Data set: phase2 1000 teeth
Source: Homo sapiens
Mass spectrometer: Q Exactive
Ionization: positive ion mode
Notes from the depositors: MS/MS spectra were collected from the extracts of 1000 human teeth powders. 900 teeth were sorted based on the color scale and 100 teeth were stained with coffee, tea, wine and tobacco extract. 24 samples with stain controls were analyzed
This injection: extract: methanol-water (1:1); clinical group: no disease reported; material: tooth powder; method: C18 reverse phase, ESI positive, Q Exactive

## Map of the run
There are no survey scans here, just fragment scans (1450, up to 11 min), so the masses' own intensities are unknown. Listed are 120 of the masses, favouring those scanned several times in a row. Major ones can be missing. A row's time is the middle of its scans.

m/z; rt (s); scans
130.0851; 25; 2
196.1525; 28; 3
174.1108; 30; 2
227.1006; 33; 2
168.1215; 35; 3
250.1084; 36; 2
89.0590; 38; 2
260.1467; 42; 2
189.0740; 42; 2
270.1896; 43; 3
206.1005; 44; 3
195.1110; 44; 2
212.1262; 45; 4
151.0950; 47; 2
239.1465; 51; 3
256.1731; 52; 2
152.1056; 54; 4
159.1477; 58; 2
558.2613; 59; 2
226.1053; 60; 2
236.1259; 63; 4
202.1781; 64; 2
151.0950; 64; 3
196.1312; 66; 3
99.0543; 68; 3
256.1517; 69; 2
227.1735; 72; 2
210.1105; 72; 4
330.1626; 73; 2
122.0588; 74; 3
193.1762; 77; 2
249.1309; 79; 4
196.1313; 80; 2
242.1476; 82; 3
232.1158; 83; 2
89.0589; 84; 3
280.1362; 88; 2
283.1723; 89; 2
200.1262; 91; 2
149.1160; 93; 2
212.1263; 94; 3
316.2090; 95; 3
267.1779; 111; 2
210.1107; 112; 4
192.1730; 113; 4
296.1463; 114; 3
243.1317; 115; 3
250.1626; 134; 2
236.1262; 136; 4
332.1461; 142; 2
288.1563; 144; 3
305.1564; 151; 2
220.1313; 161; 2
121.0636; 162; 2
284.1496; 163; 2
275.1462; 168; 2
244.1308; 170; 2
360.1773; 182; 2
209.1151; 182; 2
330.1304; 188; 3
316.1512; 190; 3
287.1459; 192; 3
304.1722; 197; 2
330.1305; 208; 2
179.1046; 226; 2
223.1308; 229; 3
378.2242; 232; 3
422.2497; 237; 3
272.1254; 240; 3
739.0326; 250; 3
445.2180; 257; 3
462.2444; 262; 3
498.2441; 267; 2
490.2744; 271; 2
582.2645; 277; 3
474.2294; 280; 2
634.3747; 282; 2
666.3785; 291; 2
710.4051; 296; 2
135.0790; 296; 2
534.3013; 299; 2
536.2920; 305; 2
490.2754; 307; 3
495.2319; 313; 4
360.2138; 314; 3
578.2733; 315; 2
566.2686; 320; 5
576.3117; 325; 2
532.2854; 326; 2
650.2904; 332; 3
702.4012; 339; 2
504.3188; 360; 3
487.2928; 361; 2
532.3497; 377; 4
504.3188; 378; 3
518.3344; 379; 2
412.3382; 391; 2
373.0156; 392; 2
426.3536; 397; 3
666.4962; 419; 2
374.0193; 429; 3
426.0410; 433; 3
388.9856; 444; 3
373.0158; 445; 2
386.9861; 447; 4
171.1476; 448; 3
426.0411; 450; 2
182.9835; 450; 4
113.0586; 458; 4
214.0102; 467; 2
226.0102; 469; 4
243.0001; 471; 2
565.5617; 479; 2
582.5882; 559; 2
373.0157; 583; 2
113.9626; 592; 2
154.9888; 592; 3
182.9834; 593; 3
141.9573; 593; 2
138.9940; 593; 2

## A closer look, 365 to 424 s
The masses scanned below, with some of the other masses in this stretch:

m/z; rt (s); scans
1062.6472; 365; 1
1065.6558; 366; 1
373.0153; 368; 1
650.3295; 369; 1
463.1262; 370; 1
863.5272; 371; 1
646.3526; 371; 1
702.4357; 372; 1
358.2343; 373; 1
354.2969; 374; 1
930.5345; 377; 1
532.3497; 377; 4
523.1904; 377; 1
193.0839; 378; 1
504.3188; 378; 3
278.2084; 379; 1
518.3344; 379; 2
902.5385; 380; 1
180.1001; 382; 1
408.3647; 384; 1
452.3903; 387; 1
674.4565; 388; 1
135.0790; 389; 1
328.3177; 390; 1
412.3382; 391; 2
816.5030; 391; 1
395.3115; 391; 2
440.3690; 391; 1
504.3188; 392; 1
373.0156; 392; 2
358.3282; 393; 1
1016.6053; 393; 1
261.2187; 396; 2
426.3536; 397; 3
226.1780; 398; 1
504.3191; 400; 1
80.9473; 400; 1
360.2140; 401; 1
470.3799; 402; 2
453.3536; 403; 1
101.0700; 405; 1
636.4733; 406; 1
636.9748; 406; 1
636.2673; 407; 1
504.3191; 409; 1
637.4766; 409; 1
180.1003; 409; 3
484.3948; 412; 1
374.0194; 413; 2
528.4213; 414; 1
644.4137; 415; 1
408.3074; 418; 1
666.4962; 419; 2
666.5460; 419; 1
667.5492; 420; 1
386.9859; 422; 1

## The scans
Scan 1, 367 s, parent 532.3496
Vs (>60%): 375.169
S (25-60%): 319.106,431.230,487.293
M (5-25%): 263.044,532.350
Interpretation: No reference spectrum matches. Formula candidates: C31H51NO4P+ 0.41. Losses from the precursor: C2H7N to 487.293.

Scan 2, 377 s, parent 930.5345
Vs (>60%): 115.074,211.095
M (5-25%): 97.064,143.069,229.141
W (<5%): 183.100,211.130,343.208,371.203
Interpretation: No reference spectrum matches. Formula: undetermined. Fragments with one fitting formula: 143.069 C7H11O3+, 115.074 C6H11O2+, 97.064 C6H9O+.

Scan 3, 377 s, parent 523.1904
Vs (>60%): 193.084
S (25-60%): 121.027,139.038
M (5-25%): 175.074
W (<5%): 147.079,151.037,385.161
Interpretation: Best ion formula, uncertain: C29H31O9+. This ion alone may not settle the call.
Annotated peaks: 121.027 C7H5O2+ | 139.038 C7H7O3+ | 147.079 C10H11O+ | 175.074 C11H11O2+ | 193.084 C11H13O3+

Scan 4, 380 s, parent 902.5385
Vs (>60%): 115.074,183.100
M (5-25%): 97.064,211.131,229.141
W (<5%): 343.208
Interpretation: Best ion formula, uncertain: C46H80NO16+.
Annotated peaks: 97.064 C6H9O+ | 115.074 C6H11O2+ | 183.100 C10H15O3+ | 211.131 C12H19O3+ | 229.141 C12H21O4+

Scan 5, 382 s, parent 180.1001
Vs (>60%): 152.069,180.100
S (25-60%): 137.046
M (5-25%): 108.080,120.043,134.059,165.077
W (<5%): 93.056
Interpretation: [M+H]+ of C10H13NO2; best candidate, uncertain: ethyl 4-(methylamino)benzoate, CCOC(=O)c1ccc(NC)cc1.
Structure candidates for C10H13NO2 [M+H]+, most likely first: ethyl 4-(methylamino)benzoate, CCOC(=O)c1ccc(NC)cc1, p=0.54 | other, p=0.46
Annotated peaks: 108.080 C7H10N+ (C3H4O2 lost) | 120.043 C7H6NO+ (C3H8O lost) | 134.059 C8H8NO+ (C2H6O lost) | 137.046 C7H7NO2+• | 152.069 C8H10NO2+ (C2H4 lost) | 165.077 C9H11NO2+• | 180.100 precursor

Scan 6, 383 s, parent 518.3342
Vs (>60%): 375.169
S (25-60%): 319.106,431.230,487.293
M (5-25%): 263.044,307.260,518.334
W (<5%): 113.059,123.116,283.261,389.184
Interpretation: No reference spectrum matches. Formula candidates: C30H49NO4P+ 0.38. Losses from the precursor: CH5N to 487.293.

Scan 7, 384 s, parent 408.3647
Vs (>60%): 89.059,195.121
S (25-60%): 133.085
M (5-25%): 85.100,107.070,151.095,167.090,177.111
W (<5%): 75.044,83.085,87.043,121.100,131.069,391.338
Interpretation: [M+NH4]+ of C22H46O5; a weak lead is 2-[2-[2-(2-tetradecoxyethoxy)ethoxy]ethoxy]ethanol, CCCCCCCCCCCCCCOCCOCCOCCOCCO or something close to it.
Annotated peaks: 85.100 C6H13+ | 107.070 C4H11O3+ | 151.095 C6H15O4+ | 167.090 C6H15O5+ | 195.121 C8H19O5+

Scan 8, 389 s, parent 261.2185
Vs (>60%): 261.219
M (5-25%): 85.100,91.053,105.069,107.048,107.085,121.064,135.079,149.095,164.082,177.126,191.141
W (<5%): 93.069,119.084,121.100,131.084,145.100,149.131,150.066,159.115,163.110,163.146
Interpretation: Composition C18H29O+; not identified further.
Annotated peaks: 85.100 C6H13+ (C12H16O lost) | 91.053 C7H7+ (C11H22O lost) | 93.069 C7H9+ (C11H20O lost) | 105.069 C8H9+ (C10H20O lost) | 107.048 C7H7O+ (C11H22 lost) | 107.085 C8H11+ (C10H18O lost) | 119.084 C9H11+ (C9H18O lost) | 121.064 C8H9O+ (C10H20 lost) | 121.100 C9H13+ (C9H16O lost) | 131.084 C10H11+ (C8H18O lost) | 135.079 C9H11O+ (C9H18 lost) | 145.100 C11H13+ (C7H16O lost) | 149.095 C10H13O+ (C8H16 lost) | 149.131 C11H17+ (C7H12O lost) | 159.115 C12H15+ (C6H14O lost) | 163.110 C11H15O+ (C7H14 lost) | 163.146 C12H19+ (C6H10O lost) | 177.126 C12H17O+ (C6H12 lost) | 191.141 C13H19O+ (C5H10 lost) | 261.219 precursor

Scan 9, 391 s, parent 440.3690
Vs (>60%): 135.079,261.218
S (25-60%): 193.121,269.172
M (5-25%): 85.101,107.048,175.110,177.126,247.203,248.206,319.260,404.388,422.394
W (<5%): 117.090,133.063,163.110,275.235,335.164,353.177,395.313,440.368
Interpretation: Best ion formula, uncertain: C26H50NO4+.
Annotated peaks: 85.101 C6H13+ | 107.048 C7H7O+ | 135.079 C9H11O+ | 175.110 C12H15O+ | 177.126 C12H17O+ | 193.121 C12H17O2+ | 269.172 C15H25O4+ (C11H25N lost) | 440.368 precursor

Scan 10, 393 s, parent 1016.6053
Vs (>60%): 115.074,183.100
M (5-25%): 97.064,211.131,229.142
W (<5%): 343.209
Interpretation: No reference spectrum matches. Formula: undetermined. Fragments with one fitting formula: 115.074 C6H11O2+, 97.064 C6H9O+.

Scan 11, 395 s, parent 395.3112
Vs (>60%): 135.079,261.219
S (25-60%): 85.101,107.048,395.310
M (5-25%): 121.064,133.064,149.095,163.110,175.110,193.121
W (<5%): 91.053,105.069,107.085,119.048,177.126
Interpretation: Composition C24H43O4+; not identified further.
Annotated peaks: 85.101 C6H13+ | 107.048 C7H7O+ | 121.064 C8H9O+ | 133.064 C9H9O+ | 135.079 C9H11O+ | 149.095 C10H13O+ | 163.110 C11H15O+ | 175.110 C12H15O+ | 177.126 C12H17O+ | 193.121 C12H17O2+ | 261.219 C18H29O+ (C6H14O3 lost) | 395.310 precursor

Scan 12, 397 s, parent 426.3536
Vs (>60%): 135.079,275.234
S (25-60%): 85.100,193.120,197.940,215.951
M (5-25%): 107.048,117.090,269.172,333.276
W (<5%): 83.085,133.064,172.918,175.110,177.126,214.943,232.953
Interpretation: Ion C25H48NO4+, likely [M+NH4]+ of C25H44O4; structure open. Class: Benzene and substituted derivatives.
Annotated peaks: 85.100 C6H13+ | 107.048 C7H7O+ | 117.090 C6H13O2+ | 135.079 C9H11O+ | 175.110 C12H15O+ | 193.120 C12H17O2+ | 269.172 C15H25O4+ (C10H23N lost) | 333.276 C22H37O2+

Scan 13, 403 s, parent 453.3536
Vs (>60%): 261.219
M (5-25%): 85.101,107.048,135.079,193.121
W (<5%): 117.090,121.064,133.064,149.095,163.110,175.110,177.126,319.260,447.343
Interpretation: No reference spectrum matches. Formula candidates: C27H49O5+ 0.86. Assuming C27H49O5+: assigned ions: 319.260 C21H35O2+, 261.219 C18H29O+, 193.121 C12H17O2+, 177.126 C12H17O+, 175.110 C12H15O+, 135.079 C9H11O+, 107.048 C7H7O+, 85.101 C6H13+.

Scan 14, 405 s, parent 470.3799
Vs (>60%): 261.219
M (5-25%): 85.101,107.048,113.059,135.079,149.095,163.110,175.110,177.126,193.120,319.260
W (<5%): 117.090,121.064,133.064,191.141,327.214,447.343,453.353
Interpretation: Best ion formula, uncertain: C27H52NO5+. A better scan would help confirm this. Some main peaks are unassigned, so the spectrum may be mixed.

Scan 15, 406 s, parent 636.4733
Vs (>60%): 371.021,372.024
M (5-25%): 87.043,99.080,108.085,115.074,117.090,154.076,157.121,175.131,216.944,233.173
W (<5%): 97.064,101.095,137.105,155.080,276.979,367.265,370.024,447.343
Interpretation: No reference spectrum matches. Formula: undetermined. Fragments with one fitting formula: 157.121 C9H17O2+, 117.090 C6H13O2+, 115.074 C6H11O2+, 99.080 C6H11O+, 87.043 C4H7O2+.

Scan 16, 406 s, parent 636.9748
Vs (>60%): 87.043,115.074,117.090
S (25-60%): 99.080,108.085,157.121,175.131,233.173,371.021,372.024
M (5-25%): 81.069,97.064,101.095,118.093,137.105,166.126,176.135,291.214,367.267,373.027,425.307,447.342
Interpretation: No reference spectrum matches. Formula: undetermined. Fragments with one fitting formula: 157.121 C9H17O2+, 137.105 C8H13N2+, 117.090 C6H13O2+, 115.074 C6H11O2+, 101.095 C6H13O+, 99.080 C6H11O+, 97.064 C6H9O+, 87.043 C4H7O2+, 81.069 C6H9+.

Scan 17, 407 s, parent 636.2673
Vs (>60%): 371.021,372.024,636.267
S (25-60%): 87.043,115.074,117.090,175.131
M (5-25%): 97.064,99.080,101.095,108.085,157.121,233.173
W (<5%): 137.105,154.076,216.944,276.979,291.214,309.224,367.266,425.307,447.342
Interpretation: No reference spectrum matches. Formula: undetermined. Fragments with one fitting formula: 157.121 C9H17O2+, 117.090 C6H13O2+, 115.074 C6H11O2+, 101.095 C6H13O+, 99.080 C6H11O+, 97.064 C6H9O+, 87.043 C4H7O2+.

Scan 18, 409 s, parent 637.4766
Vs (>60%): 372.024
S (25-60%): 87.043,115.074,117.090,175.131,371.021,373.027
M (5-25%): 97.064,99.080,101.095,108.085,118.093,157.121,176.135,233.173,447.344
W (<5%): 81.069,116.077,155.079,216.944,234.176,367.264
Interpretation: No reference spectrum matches. Formula: undetermined. Fragments with one fitting formula: 157.121 C9H17O2+, 117.090 C6H13O2+, 115.074 C6H11O2+, 101.095 C6H13O+, 99.080 C6H11O+, 97.064 C6H9O+, 87.043 C4H7O2+.

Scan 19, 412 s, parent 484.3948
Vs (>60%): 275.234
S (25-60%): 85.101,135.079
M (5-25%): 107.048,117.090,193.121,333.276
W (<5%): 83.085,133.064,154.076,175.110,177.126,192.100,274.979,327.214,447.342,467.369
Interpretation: Composition C28H54NO5+; not identified further. A better scan would help confirm this. Some main peaks are unassigned, so the spectrum may be mixed.

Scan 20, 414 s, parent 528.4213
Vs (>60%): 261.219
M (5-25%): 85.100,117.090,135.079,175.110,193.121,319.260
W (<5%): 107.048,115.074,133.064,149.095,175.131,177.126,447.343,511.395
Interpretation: Ion C30H58NO6+, likely [M+NH4]+ of C30H54O6; structure open.
Annotated peaks: 85.100 C6H13+ | 107.048 C7H7O+ | 117.090 C6H13O2+ | 135.079 C9H11O+ | 175.110 C12H15O+ | 177.126 C12H17O+ | 193.121 C12H17O2+ | 261.219 C18H29O+

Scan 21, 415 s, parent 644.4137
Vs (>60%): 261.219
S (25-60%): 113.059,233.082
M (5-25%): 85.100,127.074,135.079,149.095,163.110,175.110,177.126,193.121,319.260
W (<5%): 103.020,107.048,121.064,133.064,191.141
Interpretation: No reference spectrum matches. Formula candidates: C34H62NO8S+ 0.10. Fragments with one fitting formula: 149.095 C10H13O+, 127.074 C7H11O2+, 113.059 C6H9O2+, 85.100 C6H13+.

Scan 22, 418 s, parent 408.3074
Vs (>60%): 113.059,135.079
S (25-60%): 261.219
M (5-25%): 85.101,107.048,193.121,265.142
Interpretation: Composition C24H42NO4+; not identified further.
Annotated peaks: 85.101 C6H13+ | 107.048 C7H7O+ | 113.059 C6H9O2+ | 135.079 C9H11O+ | 193.121 C12H17O2+ | 261.219 C18H29O+ (C6H13NO3 lost) | 265.142 C15H21O4+ (C9H21N lost)

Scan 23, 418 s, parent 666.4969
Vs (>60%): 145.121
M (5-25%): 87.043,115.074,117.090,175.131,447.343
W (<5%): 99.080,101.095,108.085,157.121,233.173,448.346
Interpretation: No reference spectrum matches. Formula: undetermined. Fragments with one fitting formula: 145.121 C8H17O2+, 117.090 C6H13O2+, 115.074 C6H11O2+, 87.043 C4H7O2+.

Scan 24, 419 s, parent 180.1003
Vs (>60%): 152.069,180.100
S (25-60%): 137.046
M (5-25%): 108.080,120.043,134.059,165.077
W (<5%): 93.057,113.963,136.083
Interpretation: [M+H]+ of C10H13NO2; best candidate, uncertain: ethyl 4-(methylamino)benzoate, CCOC(=O)c1ccc(NC)cc1. Class: Benzene and substituted derivatives.
Structure candidates for C10H13NO2 [M+H]+, most likely first: ethyl 4-(methylamino)benzoate, CCOC(=O)c1ccc(NC)cc1, p=0.54 | other, p=0.46
Annotated peaks: 108.080 C7H10N+ (C3H4O2 lost) | 120.043 C7H6NO+ (C3H8O lost) | 134.059 C8H8NO+ (C2H6O lost) | 137.046 C7H7NO2+• | 152.069 C8H10NO2+ (C2H4 lost) | 165.077 C9H11NO2+• | 180.100 precursor

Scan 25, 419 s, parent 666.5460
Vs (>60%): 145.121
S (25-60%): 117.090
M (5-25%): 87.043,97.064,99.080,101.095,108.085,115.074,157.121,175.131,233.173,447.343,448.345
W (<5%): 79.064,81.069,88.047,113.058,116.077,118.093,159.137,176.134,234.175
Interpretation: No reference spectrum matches. Formula candidates: C36H76NO9+ 0.59. Top candidate: [M+NH4]+ of C36H72O9. Assuming C36H76NO9+: fragments: 233.173 C12H25O4+, 175.131 C9H19O3+, 157.121 C9H17O2+, 145.121 C8H17O2+, 117.090 C6H13O2+, 115.074 C6H11O2+, 113.058 C6H9O2+, 101.095 C6H13O+, 99.080 C6H11O+, 97.064 C6H9O+, 87.043 C4H7O2+.

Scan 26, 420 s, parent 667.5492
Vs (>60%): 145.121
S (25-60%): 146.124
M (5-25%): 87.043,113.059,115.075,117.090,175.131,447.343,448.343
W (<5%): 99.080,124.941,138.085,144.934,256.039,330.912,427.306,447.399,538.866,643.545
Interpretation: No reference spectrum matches. Formula: undetermined. Fragments with one fitting formula: 145.121 C8H17O2+, 117.090 C6H13O2+, 115.075 C6H11O2+, 113.059 C6H9O2+, 87.043 C4H7O2+.

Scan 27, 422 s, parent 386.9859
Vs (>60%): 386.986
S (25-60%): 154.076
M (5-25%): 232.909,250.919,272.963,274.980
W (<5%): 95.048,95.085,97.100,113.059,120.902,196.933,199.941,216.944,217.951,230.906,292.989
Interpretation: Likely inorganic or metal-containing ion.

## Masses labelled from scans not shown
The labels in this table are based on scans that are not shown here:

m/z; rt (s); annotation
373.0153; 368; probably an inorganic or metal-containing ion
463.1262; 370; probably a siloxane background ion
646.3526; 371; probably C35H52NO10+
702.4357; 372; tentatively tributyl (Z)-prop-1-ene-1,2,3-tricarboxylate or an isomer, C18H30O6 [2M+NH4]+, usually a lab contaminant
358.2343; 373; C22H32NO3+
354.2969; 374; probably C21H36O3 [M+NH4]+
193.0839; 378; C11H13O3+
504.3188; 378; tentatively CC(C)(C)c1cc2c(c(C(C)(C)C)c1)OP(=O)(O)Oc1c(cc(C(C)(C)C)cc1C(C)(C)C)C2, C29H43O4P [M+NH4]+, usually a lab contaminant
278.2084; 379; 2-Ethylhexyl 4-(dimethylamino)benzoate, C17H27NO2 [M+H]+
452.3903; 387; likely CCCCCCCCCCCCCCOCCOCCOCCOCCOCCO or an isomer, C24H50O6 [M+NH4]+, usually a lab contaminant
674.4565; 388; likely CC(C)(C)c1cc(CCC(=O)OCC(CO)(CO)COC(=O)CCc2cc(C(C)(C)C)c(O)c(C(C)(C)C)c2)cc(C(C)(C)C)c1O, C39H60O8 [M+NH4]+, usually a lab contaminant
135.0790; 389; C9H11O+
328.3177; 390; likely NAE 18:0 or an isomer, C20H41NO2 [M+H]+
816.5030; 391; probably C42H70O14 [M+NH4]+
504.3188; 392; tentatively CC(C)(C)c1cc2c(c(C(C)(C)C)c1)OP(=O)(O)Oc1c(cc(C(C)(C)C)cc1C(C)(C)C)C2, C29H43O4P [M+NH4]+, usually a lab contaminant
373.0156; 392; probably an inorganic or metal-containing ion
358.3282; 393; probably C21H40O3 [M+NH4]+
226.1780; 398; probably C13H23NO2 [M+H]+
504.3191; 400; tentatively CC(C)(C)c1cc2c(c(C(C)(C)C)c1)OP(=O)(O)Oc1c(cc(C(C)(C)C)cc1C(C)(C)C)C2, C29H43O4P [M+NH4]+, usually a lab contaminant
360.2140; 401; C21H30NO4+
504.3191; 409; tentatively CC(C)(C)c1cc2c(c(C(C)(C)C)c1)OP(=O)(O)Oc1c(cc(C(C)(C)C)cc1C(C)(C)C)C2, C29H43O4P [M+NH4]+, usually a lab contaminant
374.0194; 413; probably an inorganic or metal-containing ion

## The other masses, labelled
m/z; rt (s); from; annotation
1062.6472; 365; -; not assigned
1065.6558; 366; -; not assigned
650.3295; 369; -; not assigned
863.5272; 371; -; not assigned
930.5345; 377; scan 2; not assigned
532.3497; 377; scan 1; not assigned
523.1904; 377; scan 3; tentatively C29H31O9+
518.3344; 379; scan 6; not assigned
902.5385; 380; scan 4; tentatively C46H80NO16+
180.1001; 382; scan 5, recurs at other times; tentatively ethyl 4-(methylamino)benzoate, C10H13NO2 [M+H]+ (perhaps background, or a peak's tail)
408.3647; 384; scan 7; tentatively 2-[2-[2-(2-tetradecoxyethoxy)ethoxy]ethoxy]ethanol or an isomer, C22H46O5 [M+NH4]+, usually a lab contaminant
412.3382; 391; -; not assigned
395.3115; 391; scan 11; C24H43O4+
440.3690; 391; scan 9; tentatively C26H50NO4+
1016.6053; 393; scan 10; not assigned
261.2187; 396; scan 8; C18H29O+
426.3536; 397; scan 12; probably C25H44O4 [M+NH4]+
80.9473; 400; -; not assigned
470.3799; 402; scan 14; tentatively C27H52NO5+ (the spectrum may be mixed)
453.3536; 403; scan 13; not assigned
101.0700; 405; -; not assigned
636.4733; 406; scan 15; not assigned
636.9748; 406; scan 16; not assigned
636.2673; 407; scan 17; not assigned
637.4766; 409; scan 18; not assigned
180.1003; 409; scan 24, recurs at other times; tentatively ethyl 4-(methylamino)benzoate, C10H13NO2 [M+H]+ (perhaps background, or a peak's tail)
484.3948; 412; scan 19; probably C28H54NO5+ (the spectrum may be mixed)
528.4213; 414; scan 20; probably C30H54O6 [M+NH4]+
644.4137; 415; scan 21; not assigned
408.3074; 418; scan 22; C24H42NO4+
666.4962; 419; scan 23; not assigned
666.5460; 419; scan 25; not assigned
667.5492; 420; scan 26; not assigned
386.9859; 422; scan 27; probably an inorganic or metal-containing ion